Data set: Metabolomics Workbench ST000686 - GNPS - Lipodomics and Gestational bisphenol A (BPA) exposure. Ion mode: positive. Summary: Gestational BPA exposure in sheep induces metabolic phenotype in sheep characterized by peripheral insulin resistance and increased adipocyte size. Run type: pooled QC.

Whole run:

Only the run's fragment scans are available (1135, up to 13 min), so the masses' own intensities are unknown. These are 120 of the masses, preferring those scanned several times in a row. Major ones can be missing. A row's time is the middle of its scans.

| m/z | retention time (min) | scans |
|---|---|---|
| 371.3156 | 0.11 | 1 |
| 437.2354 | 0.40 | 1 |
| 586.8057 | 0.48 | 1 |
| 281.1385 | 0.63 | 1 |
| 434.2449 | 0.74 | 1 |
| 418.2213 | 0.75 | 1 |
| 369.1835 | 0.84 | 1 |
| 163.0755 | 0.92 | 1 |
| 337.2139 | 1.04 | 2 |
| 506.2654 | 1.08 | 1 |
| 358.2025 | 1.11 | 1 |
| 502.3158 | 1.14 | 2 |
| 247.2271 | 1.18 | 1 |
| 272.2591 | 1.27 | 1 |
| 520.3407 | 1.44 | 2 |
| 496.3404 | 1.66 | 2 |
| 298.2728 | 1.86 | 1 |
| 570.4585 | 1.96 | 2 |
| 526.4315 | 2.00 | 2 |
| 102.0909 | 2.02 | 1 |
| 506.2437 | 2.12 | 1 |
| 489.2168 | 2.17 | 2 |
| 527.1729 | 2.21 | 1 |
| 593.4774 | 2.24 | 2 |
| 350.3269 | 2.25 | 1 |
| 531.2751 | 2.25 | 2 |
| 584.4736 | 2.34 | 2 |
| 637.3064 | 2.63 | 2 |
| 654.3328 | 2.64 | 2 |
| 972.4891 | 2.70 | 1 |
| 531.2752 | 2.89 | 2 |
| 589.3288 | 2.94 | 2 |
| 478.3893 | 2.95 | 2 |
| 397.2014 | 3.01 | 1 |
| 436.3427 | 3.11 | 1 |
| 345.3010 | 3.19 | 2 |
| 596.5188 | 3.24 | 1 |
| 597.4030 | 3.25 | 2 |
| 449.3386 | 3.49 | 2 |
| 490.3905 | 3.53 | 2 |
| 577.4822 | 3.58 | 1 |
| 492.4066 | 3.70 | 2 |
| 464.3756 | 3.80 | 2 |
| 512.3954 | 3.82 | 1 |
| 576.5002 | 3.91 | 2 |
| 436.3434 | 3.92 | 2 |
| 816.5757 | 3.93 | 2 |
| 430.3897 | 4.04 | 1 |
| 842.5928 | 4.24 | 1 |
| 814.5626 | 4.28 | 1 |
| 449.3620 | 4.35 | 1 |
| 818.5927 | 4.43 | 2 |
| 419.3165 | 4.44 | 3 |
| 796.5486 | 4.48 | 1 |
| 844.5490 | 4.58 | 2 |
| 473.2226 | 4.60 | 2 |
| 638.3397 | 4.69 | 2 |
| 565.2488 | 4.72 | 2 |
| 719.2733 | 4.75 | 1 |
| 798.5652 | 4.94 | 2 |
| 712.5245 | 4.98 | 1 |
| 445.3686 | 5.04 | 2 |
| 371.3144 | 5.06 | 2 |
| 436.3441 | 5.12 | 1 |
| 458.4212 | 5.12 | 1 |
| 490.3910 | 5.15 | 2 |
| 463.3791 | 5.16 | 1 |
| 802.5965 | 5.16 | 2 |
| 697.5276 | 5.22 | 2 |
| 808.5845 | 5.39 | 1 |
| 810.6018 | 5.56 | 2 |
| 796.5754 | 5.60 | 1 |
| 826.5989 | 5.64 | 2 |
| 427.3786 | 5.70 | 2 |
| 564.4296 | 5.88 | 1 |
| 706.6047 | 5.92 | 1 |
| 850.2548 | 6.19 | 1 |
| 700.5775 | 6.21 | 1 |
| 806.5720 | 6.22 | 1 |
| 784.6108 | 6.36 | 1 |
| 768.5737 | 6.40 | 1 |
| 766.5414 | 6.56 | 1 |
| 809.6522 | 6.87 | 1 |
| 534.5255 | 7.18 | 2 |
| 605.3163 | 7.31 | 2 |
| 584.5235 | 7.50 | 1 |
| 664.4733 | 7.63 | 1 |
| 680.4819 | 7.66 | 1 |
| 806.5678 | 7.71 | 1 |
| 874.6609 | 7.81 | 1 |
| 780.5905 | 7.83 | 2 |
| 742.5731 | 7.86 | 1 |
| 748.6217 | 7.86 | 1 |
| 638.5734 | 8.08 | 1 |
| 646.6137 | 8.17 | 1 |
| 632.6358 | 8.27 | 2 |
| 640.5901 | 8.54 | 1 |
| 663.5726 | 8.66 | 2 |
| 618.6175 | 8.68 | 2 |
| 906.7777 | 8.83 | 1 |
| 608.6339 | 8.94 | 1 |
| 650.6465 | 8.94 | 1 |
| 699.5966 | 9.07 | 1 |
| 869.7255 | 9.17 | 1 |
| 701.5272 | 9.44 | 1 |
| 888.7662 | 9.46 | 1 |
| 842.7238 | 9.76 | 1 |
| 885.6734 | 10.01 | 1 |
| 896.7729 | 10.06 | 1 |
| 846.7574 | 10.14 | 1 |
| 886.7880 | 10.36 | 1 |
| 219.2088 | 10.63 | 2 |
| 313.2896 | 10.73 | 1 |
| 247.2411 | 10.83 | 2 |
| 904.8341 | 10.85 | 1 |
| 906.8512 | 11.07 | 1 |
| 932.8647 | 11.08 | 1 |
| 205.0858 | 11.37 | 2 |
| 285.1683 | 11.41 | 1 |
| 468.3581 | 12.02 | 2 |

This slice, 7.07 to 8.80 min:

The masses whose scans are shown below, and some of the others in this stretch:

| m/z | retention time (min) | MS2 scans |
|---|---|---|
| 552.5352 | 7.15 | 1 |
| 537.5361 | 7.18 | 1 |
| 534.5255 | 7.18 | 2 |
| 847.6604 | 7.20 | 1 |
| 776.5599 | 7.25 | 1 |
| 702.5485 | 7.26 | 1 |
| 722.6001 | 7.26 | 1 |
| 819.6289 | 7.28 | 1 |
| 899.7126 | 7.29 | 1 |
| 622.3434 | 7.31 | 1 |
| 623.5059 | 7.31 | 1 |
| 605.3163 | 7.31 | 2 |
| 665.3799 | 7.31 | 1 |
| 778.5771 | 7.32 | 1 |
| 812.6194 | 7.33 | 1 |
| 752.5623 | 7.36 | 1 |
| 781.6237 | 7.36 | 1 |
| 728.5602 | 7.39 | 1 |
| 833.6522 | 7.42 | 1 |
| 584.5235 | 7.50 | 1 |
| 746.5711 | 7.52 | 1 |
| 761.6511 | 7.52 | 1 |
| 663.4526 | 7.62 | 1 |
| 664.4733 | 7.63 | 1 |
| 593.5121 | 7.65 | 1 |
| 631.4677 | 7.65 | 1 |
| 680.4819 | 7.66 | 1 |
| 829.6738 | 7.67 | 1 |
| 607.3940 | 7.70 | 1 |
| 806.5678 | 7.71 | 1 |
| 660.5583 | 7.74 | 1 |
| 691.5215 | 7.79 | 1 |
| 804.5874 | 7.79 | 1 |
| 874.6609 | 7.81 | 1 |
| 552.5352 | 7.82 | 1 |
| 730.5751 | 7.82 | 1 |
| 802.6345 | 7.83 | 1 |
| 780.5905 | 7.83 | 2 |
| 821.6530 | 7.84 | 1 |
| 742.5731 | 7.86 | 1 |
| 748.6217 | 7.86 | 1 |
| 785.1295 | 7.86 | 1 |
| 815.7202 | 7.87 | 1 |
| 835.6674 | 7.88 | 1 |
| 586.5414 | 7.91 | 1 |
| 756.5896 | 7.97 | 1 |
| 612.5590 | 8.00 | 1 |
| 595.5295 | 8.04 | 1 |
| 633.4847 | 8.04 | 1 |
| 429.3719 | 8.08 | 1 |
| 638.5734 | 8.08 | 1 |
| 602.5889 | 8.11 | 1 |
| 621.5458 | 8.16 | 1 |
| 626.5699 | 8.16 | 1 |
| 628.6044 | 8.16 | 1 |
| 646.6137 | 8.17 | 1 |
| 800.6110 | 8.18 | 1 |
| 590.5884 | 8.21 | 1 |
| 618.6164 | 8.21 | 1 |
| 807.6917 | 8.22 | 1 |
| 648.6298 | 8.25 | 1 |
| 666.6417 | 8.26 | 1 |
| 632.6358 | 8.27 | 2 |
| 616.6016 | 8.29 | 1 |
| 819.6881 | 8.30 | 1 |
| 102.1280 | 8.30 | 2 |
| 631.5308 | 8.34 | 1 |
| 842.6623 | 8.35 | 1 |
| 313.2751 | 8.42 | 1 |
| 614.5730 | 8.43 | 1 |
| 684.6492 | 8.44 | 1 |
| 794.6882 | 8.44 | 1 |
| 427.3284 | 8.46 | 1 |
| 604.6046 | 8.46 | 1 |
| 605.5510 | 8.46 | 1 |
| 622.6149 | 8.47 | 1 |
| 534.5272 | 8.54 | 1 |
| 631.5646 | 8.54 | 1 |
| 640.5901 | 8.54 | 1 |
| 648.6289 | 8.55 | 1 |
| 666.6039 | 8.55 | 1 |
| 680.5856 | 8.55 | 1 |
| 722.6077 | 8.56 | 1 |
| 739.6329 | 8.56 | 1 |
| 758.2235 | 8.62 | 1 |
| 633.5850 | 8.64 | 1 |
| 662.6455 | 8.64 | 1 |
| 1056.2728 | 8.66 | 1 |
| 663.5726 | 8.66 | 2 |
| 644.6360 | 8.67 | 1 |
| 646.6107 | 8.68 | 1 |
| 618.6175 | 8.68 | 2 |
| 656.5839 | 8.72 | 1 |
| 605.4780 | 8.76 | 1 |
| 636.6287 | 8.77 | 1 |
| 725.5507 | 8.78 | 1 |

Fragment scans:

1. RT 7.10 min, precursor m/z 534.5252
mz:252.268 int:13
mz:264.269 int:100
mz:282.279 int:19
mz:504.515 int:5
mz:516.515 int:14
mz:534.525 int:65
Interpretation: Composition C35H68NO2+; not identified further. (p = 1.00) Likely class: Sphingolipids.

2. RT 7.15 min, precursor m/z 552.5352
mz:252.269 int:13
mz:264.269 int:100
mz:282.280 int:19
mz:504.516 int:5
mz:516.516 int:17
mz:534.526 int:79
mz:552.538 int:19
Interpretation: Assigned ions: 534.526 C35H68NO2+, 264.269 C18H34N+. [M+H]+ of Cer 18:1;O2/17:0, C35H69NO3 (rule-based lipid annotation). Double-bond positions are not determined.

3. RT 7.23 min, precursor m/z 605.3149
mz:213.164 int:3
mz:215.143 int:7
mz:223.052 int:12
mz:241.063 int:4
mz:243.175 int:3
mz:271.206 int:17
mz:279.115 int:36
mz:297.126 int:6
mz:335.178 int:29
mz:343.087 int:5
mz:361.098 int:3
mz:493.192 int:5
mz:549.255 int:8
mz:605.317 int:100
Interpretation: C33H50O6P2, [M+H]+: Bis (2,4-di-tert-butylphenyl) pentaerythritol diphosphite or an isomer (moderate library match). CC(C)(C)c1ccc(OP2OCC3(CO2)COP(Oc2ccc(C(C)(C)C)cc2C(C)(C)C)OC3)c(C(C)(C)C)c1

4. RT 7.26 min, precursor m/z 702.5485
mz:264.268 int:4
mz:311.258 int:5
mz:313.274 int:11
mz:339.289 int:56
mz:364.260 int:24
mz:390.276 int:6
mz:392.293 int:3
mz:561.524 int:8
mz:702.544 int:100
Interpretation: Assigned product ions: 561.524 C37H69O3+, 339.289 C21H39O3+, 313.274 C19H37O3+. Likely formula C39H76NO7P ([M+H]+, ion C39H77NO7P+). (p = 0.99) Likely class: Glycerophospholipids.

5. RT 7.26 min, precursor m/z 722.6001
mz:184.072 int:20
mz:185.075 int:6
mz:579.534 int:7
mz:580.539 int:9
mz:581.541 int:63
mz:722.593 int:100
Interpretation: Tentative composition C40H83NO7P+. What was isolated is the M+2 isotope of that ion. (p = 0.50)

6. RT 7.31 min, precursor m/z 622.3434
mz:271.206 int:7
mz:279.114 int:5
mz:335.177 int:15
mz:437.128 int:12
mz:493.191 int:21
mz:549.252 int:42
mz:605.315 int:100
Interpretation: Comes out with scan 3, and the two masses fit one molecule, C33H50O6P2, as [M+H]+ there and [M+NH4]+ here. Neutral losses: NH3 to 605.315. Fragments: 605.315 C33H51O6P2+, 549.252 C29H43O6P2+, 493.191 C25H35O6P2+, 437.128 C21H27O6P2+. [M+NH4]+ of C33H50O6P2, probably Bis (2,4-di-tert-butylphenyl) pentaerythritol diphosphite, CC(C)(C)c1ccc(OP2OCC3(CO2)COP(Oc2ccc(C(C)(C)C)cc2C(C)(C)C)OC3)c(C(C)(C)C)c1. (p = 0.71).
Structure candidates for C33H50O6P2 [M+NH4]+, most likely first:
Bis (2,4-di-tert-butylphenyl) pentaerythritol diphosphite, CC(C)(C)c1ccc(OP2OCC3(CO2)COP(Oc2ccc(C(C)(C)C)cc2C(C)(C)C)OC3)c(C(C)(C)C)c1 (0.71)
something else (0.29)

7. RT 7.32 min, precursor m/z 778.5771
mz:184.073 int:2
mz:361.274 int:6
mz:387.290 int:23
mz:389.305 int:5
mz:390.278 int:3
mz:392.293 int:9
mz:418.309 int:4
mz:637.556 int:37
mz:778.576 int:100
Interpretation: Composition C45H81NO7P+; not identified further. (p = 1.00) Likely class: Glycerophospholipids.

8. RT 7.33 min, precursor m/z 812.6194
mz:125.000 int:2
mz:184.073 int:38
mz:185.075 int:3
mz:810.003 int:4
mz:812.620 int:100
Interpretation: Fragment formulas: 184.073 C5H15NO4P+, 125.000 C2H6O4P+. Lipid: PC 38:3 (C46H86NO8P, [M+H]+). Sum composition; the individual chains are not resolved.

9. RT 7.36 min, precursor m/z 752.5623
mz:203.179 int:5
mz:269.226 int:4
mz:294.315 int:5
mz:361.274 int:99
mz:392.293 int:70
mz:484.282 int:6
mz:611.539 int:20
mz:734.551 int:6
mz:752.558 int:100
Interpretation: Lipid PE O-38:5 (C43H78NO7P, [M+H]+); chains and positions are not fixed. (p = 0.99)

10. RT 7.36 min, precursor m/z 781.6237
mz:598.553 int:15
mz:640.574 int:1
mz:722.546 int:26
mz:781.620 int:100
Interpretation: Likely formula C43H87N2O6P ([M+Na]+, ion C43H87N2NaO6P+). (p = 0.90) Likely class: Sphingolipids.

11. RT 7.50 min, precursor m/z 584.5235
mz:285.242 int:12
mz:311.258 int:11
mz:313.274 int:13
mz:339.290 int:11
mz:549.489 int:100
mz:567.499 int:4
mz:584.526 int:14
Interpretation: Likely formula C35H66O5 ([M+NH4]+, ion C35H70NO5+). (p = 1.00) Likely class: Glycerolipids.

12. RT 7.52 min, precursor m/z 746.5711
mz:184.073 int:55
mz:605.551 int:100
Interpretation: Composition C41H81NO8P+; not identified further. (p = 1.00) Likely class: Glycerophospholipids.

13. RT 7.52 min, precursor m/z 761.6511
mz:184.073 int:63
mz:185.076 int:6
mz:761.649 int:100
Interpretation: [M+H]+ of SM 38:0;O2, C43H89N2O6P (rule-based lipid annotation).

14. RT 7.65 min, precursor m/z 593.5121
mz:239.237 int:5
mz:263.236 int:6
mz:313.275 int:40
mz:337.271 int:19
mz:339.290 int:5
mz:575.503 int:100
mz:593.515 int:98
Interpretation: Fragments: 575.503 C37H67O4+, 339.290 C21H39O3+, 337.271 C21H37O3+, 313.275 C19H37O3+, 263.236 C18H31O+, 239.237 C16H31O+. Likely formula C37H68O5 ([M+H]+, ion C37H69O5+). (p = 0.99) Likely class: Glycerolipids.

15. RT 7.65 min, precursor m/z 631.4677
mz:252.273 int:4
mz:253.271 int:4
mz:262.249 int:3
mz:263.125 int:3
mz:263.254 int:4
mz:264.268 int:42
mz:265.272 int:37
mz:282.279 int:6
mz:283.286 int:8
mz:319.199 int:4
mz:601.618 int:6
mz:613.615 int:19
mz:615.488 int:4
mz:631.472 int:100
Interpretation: Appears at about the same time as scan 14, and together they fit one molecule, C37H68O5, as [M+H]+ there and [M+K]+ here. The ion is then C37H68KO5+.

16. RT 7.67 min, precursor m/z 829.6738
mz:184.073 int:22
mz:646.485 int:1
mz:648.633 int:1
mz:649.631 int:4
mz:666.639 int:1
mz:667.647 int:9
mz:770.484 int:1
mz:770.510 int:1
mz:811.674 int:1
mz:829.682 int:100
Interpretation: Tentatively the lipid SM 42:2;O3 (C47H93N2O7P, [M+H]+). (p = 0.61)

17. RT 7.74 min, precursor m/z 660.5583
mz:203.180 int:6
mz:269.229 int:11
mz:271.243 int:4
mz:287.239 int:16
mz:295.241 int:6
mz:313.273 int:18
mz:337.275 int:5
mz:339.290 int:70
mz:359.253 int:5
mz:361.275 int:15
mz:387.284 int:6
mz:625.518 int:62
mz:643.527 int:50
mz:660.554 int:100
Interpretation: Lipid: DG 38:5 (C41H70O5, [M+NH4]+). Sum composition; the individual chains are not resolved.

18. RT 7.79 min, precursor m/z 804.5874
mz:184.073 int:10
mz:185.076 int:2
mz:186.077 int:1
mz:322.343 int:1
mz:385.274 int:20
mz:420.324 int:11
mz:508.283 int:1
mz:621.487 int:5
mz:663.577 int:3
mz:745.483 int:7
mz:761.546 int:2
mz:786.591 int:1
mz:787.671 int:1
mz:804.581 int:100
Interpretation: Composition C47H83NO7P+; not identified further. (p = 0.95) Likely class: Glycerophospholipids.

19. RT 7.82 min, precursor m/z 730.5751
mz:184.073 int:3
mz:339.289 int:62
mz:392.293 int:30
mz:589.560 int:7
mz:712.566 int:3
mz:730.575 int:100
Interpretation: Tentatively the lipid PE O-36:2 (C41H80NO7P, [M+H]+). (p = 0.54)

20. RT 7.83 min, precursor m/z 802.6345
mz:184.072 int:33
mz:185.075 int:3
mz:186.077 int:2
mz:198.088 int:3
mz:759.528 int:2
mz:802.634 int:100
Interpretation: PC 37:1, C45H88NO8P, [M+H]+; phosphatidylcholine by its class-specific fragments.

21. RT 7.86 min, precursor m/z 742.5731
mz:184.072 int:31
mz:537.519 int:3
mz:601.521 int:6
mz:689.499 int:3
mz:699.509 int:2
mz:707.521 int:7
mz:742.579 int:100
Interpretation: Fragment formulas: 601.521 C39H69O4+, 184.072 C5H15NO4P+. Level 3: PC O-34:3 | C42H80NO7P | [M+H]+.

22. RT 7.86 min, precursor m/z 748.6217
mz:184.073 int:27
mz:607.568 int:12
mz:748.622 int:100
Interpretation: [M+H]+ of PC O-34:0, C42H86NO7P (rule-based lipid annotation). Only the total of carbons and double bonds is known.

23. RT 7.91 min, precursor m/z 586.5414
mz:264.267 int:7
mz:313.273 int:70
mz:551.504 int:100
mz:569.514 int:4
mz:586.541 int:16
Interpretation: Peaks explained: 569.514 C35H69O5+, 551.504 C35H67O4+, 313.273 C19H37O3+, 264.267 C18H34N+. [M+NH4]+ of DG 16:0_16:0, C35H68O5 (rule-based lipid annotation).

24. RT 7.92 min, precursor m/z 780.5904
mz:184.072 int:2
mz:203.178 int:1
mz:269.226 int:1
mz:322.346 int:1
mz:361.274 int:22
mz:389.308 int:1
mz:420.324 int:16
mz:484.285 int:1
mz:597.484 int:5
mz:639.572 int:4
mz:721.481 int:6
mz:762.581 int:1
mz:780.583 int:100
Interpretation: Fragments: 639.572 C43H75O3+, 361.274 C23H37O3+, 184.072 C5H15NO4P+. Composition C45H83NO7P+; not identified further. (p = 1.00) Likely class: Glycerophospholipids.

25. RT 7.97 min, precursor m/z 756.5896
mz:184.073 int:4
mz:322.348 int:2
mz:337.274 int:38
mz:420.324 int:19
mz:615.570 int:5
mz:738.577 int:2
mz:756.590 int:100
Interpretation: Assigned product ions: 615.570 C41H75O3+, 420.324 C22H47NO4P+, 337.274 C21H37O3+. Composition C43H83NO7P+; not identified further. (p = 1.00) Likely class: Glycerophospholipids.

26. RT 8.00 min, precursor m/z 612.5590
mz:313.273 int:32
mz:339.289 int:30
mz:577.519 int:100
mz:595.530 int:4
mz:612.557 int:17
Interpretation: Fragment formulas: 577.519 C37H69O4+, 313.273 C19H37O3+. [M+NH4]+ of DG 16:0_18:1, C37H70O5 (rule-based lipid annotation). Chain lengths come from the fragments; sn-positions and double-bond positions are open.

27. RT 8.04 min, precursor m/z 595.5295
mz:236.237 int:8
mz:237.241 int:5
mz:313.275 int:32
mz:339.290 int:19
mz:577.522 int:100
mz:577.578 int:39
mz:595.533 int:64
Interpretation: Appears at about the same time as scan 26, and together they fit one molecule, C37H70O5, as [M+NH4]+ there and [M+H]+ here. The ion is then C37H71O5+.

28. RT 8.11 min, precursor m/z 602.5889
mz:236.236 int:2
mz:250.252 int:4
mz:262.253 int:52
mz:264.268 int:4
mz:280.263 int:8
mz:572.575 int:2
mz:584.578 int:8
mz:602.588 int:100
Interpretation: Fragments: 584.578 C40H74NO+, 262.253 C18H32N+. Composition C40H76NO2+; not identified further. (p = 1.00) Likely class: Fatty Acyls.

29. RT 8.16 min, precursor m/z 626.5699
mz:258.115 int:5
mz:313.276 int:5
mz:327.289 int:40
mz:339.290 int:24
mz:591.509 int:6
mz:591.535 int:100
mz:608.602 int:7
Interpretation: Lipid: DG 17:0_18:1 (C38H72O5, [M+NH4]+). Chain lengths come from the fragments; sn-positions and double-bond positions are open.

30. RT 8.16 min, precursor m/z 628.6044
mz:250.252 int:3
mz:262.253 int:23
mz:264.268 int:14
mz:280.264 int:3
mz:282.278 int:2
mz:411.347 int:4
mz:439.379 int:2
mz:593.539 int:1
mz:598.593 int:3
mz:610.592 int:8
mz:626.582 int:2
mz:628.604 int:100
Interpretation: Composition C42H78NO2+; not identified further. (p = 0.99)

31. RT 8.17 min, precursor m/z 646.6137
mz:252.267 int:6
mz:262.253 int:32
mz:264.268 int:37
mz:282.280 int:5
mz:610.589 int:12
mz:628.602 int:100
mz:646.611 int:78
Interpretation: Assigned ions: 628.602 C42H78NO2+, 610.589 C42H76NO+, 264.268 C18H34N+, 262.253 C18H32N+. Lipid: Cer 42:3;O2 (C42H79NO3, [M+H]+). Only the total of carbons and double bonds is known.

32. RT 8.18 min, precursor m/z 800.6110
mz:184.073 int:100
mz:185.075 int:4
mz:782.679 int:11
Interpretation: Likely formula C45H86NO8P ([M+H]+, ion C45H87NO8P+). (p = 0.92) Likely class: Glycerophospholipids.

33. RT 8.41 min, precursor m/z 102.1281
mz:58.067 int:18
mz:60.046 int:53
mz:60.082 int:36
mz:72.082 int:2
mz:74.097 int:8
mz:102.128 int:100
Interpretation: Neutral losses: C2H4 to 74.097. Tentative composition C6H16N+.

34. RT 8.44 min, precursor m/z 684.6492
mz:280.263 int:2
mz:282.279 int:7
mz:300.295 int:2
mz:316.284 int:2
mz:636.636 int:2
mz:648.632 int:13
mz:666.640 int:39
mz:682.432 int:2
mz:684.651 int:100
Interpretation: Tentatively the lipid Cer 42:0;O4 (C42H85NO5, [M+H]+). (p = 0.55)

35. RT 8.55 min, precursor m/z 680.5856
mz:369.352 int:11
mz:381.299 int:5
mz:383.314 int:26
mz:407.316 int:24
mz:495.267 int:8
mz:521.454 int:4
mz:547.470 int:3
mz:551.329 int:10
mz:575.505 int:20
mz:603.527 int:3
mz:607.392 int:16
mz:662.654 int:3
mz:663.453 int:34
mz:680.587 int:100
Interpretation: Fragments: 547.470 C35H63O4+, 521.454 C33H61O4+, 407.316 C25H43O4+, 383.314 C23H43O4+, 381.299 C23H41O4+, 369.352 C27H45+. Composition C41H78NO6+; not identified further. (p = 0.97) Likely class: Glycerolipids.

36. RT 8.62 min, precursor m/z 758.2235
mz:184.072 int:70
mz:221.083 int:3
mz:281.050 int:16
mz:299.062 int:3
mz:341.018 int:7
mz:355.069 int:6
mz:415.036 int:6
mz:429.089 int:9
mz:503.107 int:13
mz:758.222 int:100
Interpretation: Reads as siloxane background ion. (p = 0.95)

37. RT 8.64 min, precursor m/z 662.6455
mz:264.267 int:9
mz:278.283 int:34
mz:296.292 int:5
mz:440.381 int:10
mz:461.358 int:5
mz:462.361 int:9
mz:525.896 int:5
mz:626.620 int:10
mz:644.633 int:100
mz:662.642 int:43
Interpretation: Neutral losses: H2O to 644.633. Assigned ions: 644.633 C43H82NO2+, 626.620 C43H80NO+, 278.283 C19H36N+, 264.267 C18H34N+. Tentatively the lipid Cer 43:2;O2 (C43H83NO3, [M+H]+). (p = 0.57)

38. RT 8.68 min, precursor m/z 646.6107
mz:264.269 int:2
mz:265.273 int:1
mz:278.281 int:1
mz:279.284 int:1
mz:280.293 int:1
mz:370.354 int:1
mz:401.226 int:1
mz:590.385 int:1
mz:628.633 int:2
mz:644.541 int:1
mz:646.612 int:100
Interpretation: Tentative composition C42H80NO3+. This scan alone may not settle the call.

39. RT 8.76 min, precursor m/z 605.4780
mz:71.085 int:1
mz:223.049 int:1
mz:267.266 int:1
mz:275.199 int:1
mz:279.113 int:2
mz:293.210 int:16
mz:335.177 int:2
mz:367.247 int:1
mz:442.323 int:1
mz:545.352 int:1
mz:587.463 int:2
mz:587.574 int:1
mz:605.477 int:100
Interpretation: Neutral losses: H2O to 587.463. Tentative composition C37H65O6+. This scan alone may not settle the call. (p = 0.73)

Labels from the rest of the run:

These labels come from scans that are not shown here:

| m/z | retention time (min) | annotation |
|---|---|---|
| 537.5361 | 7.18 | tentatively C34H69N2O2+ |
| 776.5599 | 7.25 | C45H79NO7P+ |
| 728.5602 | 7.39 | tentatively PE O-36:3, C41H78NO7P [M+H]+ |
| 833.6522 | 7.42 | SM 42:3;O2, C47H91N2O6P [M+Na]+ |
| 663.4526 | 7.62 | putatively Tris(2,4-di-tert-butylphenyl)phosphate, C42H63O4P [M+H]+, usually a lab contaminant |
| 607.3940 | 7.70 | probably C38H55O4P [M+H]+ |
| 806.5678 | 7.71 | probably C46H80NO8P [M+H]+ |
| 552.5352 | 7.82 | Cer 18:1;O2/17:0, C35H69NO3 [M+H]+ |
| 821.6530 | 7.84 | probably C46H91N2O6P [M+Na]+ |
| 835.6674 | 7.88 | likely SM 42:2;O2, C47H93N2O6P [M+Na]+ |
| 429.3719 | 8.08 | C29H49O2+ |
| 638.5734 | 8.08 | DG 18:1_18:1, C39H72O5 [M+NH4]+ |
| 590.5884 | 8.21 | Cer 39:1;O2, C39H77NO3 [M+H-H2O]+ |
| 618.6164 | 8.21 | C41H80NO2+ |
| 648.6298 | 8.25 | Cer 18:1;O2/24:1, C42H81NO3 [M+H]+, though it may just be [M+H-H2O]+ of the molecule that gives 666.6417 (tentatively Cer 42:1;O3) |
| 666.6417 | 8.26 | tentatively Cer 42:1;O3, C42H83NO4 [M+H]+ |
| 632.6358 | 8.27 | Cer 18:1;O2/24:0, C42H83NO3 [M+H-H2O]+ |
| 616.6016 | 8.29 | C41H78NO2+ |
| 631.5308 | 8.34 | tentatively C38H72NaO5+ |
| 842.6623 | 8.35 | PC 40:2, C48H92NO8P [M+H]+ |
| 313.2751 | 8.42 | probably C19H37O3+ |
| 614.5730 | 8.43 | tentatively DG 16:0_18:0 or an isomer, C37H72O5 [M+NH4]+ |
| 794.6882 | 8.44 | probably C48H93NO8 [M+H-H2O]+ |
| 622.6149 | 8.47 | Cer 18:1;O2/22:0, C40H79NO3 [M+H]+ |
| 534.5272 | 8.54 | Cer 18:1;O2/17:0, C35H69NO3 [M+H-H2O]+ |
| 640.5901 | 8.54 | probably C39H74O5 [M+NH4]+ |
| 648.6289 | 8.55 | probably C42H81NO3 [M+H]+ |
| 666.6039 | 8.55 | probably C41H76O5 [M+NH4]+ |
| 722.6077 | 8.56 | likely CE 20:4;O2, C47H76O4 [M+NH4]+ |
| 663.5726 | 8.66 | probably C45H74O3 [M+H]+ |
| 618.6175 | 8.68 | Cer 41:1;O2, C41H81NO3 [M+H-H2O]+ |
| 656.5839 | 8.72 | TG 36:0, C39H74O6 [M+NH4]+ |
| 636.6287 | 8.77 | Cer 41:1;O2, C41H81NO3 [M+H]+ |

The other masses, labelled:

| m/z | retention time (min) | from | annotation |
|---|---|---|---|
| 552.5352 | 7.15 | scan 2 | Cer 18:1;O2/17:0, C35H69NO3 [M+H]+ |
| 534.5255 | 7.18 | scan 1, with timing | probably [M+H-H2O]+ of the molecule that gives 552.5352 (Cer 18:1;O2/17:0) |
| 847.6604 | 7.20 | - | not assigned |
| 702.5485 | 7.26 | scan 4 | probably C39H76NO7P [M+H]+ |
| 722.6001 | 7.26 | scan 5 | perhaps an isotope peak of C40H83NO7P+ |
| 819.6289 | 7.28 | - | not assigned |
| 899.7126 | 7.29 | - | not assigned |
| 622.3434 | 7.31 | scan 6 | likely Bis (2,4-di-tert-butylphenyl) pentaerythritol diphosphite, C33H50O6P2 [M+NH4]+, usually a lab contaminant |
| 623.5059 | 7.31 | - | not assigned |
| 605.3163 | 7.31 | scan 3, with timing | probably [M+H]+ of the molecule that gives 622.3434 (C33H50O6P2), usually a lab contaminant |
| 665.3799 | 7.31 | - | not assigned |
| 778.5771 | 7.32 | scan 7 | C45H81NO7P+ |
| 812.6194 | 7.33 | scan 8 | PC 38:3, C46H86NO8P [M+H]+ |
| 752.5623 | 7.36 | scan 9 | PE O-38:5, C43H78NO7P [M+H]+ |
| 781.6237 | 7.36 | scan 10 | probably C43H87N2O6P [M+Na]+ |
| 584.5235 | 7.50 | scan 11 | probably C35H66O5 [M+NH4]+ |
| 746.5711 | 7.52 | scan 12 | C41H81NO8P+ |
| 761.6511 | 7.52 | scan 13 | SM 38:0;O2, C43H89N2O6P [M+H]+ |
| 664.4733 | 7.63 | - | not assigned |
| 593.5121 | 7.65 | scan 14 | probably C37H68O5 [M+H]+ |
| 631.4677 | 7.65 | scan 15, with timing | probably [M+K]+ of the molecule that gives 593.5121 (C37H68O5) |
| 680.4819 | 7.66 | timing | probably [M+NH4]+ of the molecule that gives 663.4526 (putatively Tris(2,4-di-tert-butylphenyl)phosphate), usually a lab contaminant |
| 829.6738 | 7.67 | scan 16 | tentatively SM 42:2;O3, C47H93N2O7P [M+H]+ |
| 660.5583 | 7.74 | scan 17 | DG 38:5, C41H70O5 [M+NH4]+ |
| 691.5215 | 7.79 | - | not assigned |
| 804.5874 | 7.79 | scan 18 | C47H83NO7P+ |
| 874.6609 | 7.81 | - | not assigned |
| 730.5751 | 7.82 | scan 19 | tentatively PE O-36:2, C41H80NO7P [M+H]+ |
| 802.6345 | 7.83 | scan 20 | PC 37:1, C45H88NO8P [M+H]+ |
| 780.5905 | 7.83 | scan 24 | C45H83NO7P+ |
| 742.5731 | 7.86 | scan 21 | PC O-34:3, C42H80NO7P [M+H]+ |
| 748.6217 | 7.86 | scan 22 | PC O-34:0, C42H86NO7P [M+H]+ |
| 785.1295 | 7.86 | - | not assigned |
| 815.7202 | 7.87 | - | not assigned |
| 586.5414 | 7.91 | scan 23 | DG 16:0_16:0, C35H68O5 [M+NH4]+ |
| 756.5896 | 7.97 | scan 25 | C43H83NO7P+ |
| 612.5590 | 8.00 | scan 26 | DG 16:0_18:1, C37H70O5 [M+NH4]+ |
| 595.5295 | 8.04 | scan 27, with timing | probably [M+H]+ of the molecule that gives 612.5590 (DG 16:0_18:1) |
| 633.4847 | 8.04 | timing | probably [M+K]+ of the molecule that gives 612.5590 (DG 16:0_18:1) |
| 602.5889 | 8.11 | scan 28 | C40H76NO2+ |
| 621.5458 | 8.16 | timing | probably [M+H]+ of the molecule that gives 638.5734 (DG 18:1_18:1) |
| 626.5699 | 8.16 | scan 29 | DG 17:0_18:1, C38H72O5 [M+NH4]+ |
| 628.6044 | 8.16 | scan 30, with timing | probably [M+H-H2O]+ of the molecule that gives 646.6137 (Cer 42:3;O2) |
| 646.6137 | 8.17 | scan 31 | Cer 42:3;O2, C42H79NO3 [M+H]+ |
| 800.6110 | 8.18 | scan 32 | probably C45H86NO8P [M+H]+ |
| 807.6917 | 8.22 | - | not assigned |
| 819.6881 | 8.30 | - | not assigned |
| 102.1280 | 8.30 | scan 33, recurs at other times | tentatively C6H16N+ (perhaps background, or a peak's tail) |
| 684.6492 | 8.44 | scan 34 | tentatively Cer 42:0;O4, C42H85NO5 [M+H]+ |
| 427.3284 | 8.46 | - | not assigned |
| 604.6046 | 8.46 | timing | probably [M+H-H2O]+ of the molecule that gives 622.6149 (Cer 18:1;O2/22:0) |
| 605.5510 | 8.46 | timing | probably [M+H-H2O]+ of the molecule that gives 640.5901 (C39H74O5) |
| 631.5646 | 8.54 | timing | probably [M+H-H2O]+ of the molecule that gives 666.6039 (C41H76O5) |
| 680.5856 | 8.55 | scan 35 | C41H78NO6+ |
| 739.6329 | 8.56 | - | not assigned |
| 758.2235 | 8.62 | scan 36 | probably a siloxane background ion |
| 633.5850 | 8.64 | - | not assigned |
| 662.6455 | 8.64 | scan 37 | tentatively Cer 43:2;O2, C43H83NO3 [M+H]+ |
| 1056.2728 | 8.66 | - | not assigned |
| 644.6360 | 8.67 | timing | probably [M+H-H2O]+ of the molecule that gives 662.6455 (tentatively Cer 43:2;O2) |
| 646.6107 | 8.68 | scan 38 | tentatively C42H80NO3+ |
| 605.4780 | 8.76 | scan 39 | tentatively C37H65O6+ |
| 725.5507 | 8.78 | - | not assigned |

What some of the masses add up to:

- At 7.15 min, 2 masses probably come from one molecule, Cer 18:1;O2/17:0 (C35H69NO3): 552.5352 [M+H]+ and 534.5255 [M+H-H2O]+.
- At 7.31 min, 2 masses probably come from one molecule, likely Bis (2,4-di-tert-butylphenyl) pentaerythritol diphosphite (C33H50O6P2), usually a lab contaminant: 622.3434 [M+NH4]+ and 605.3163 [M+H]+.
- At 7.62 min, 2 masses probably come from one molecule, putatively Tris(2,4-di-tert-butylphenyl)phosphate (C42H63O4P), usually a lab contaminant: 663.4526 [M+H]+ and 680.4819 [M+NH4]+.
- At 7.65 min, 2 masses probably come from one molecule, C37H68O5: 593.5121 [M+H]+ and 631.4677 [M+K]+.
- At 8.00 min, 3 masses probably come from one molecule, DG 16:0_18:1 (C37H70O5): 612.5590 [M+NH4]+, 595.5295 [M+H]+ and 633.4847 [M+K]+.
- At 8.08 min, 2 masses probably come from one molecule, DG 18:1_18:1 (C39H72O5): 638.5734 [M+NH4]+ and 621.5458 [M+H]+.
- At 8.17 min, 2 masses probably come from one molecule, Cer 42:3;O2 (C42H79NO3): 646.6137 [M+H]+ and 628.6044 [M+H-H2O]+.
- At 8.47 min, 2 masses probably come from one molecule, Cer 18:1;O2/22:0 (C40H79NO3): 622.6149 [M+H]+ and 604.6046 [M+H-H2O]+.
- At 8.54 min, 2 masses probably come from one molecule, C39H74O5: 640.5901 [M+NH4]+ and 605.5510 [M+H-H2O]+.
- At 8.55 min, 2 masses probably come from one molecule, C41H76O5: 666.6039 [M+NH4]+ and 631.5646 [M+H-H2O]+.
- At 8.64 min, 2 masses probably come from one molecule, tentatively Cer 43:2;O2 (C43H83NO3): 662.6455 [M+H]+ and 644.6360 [M+H-H2O]+.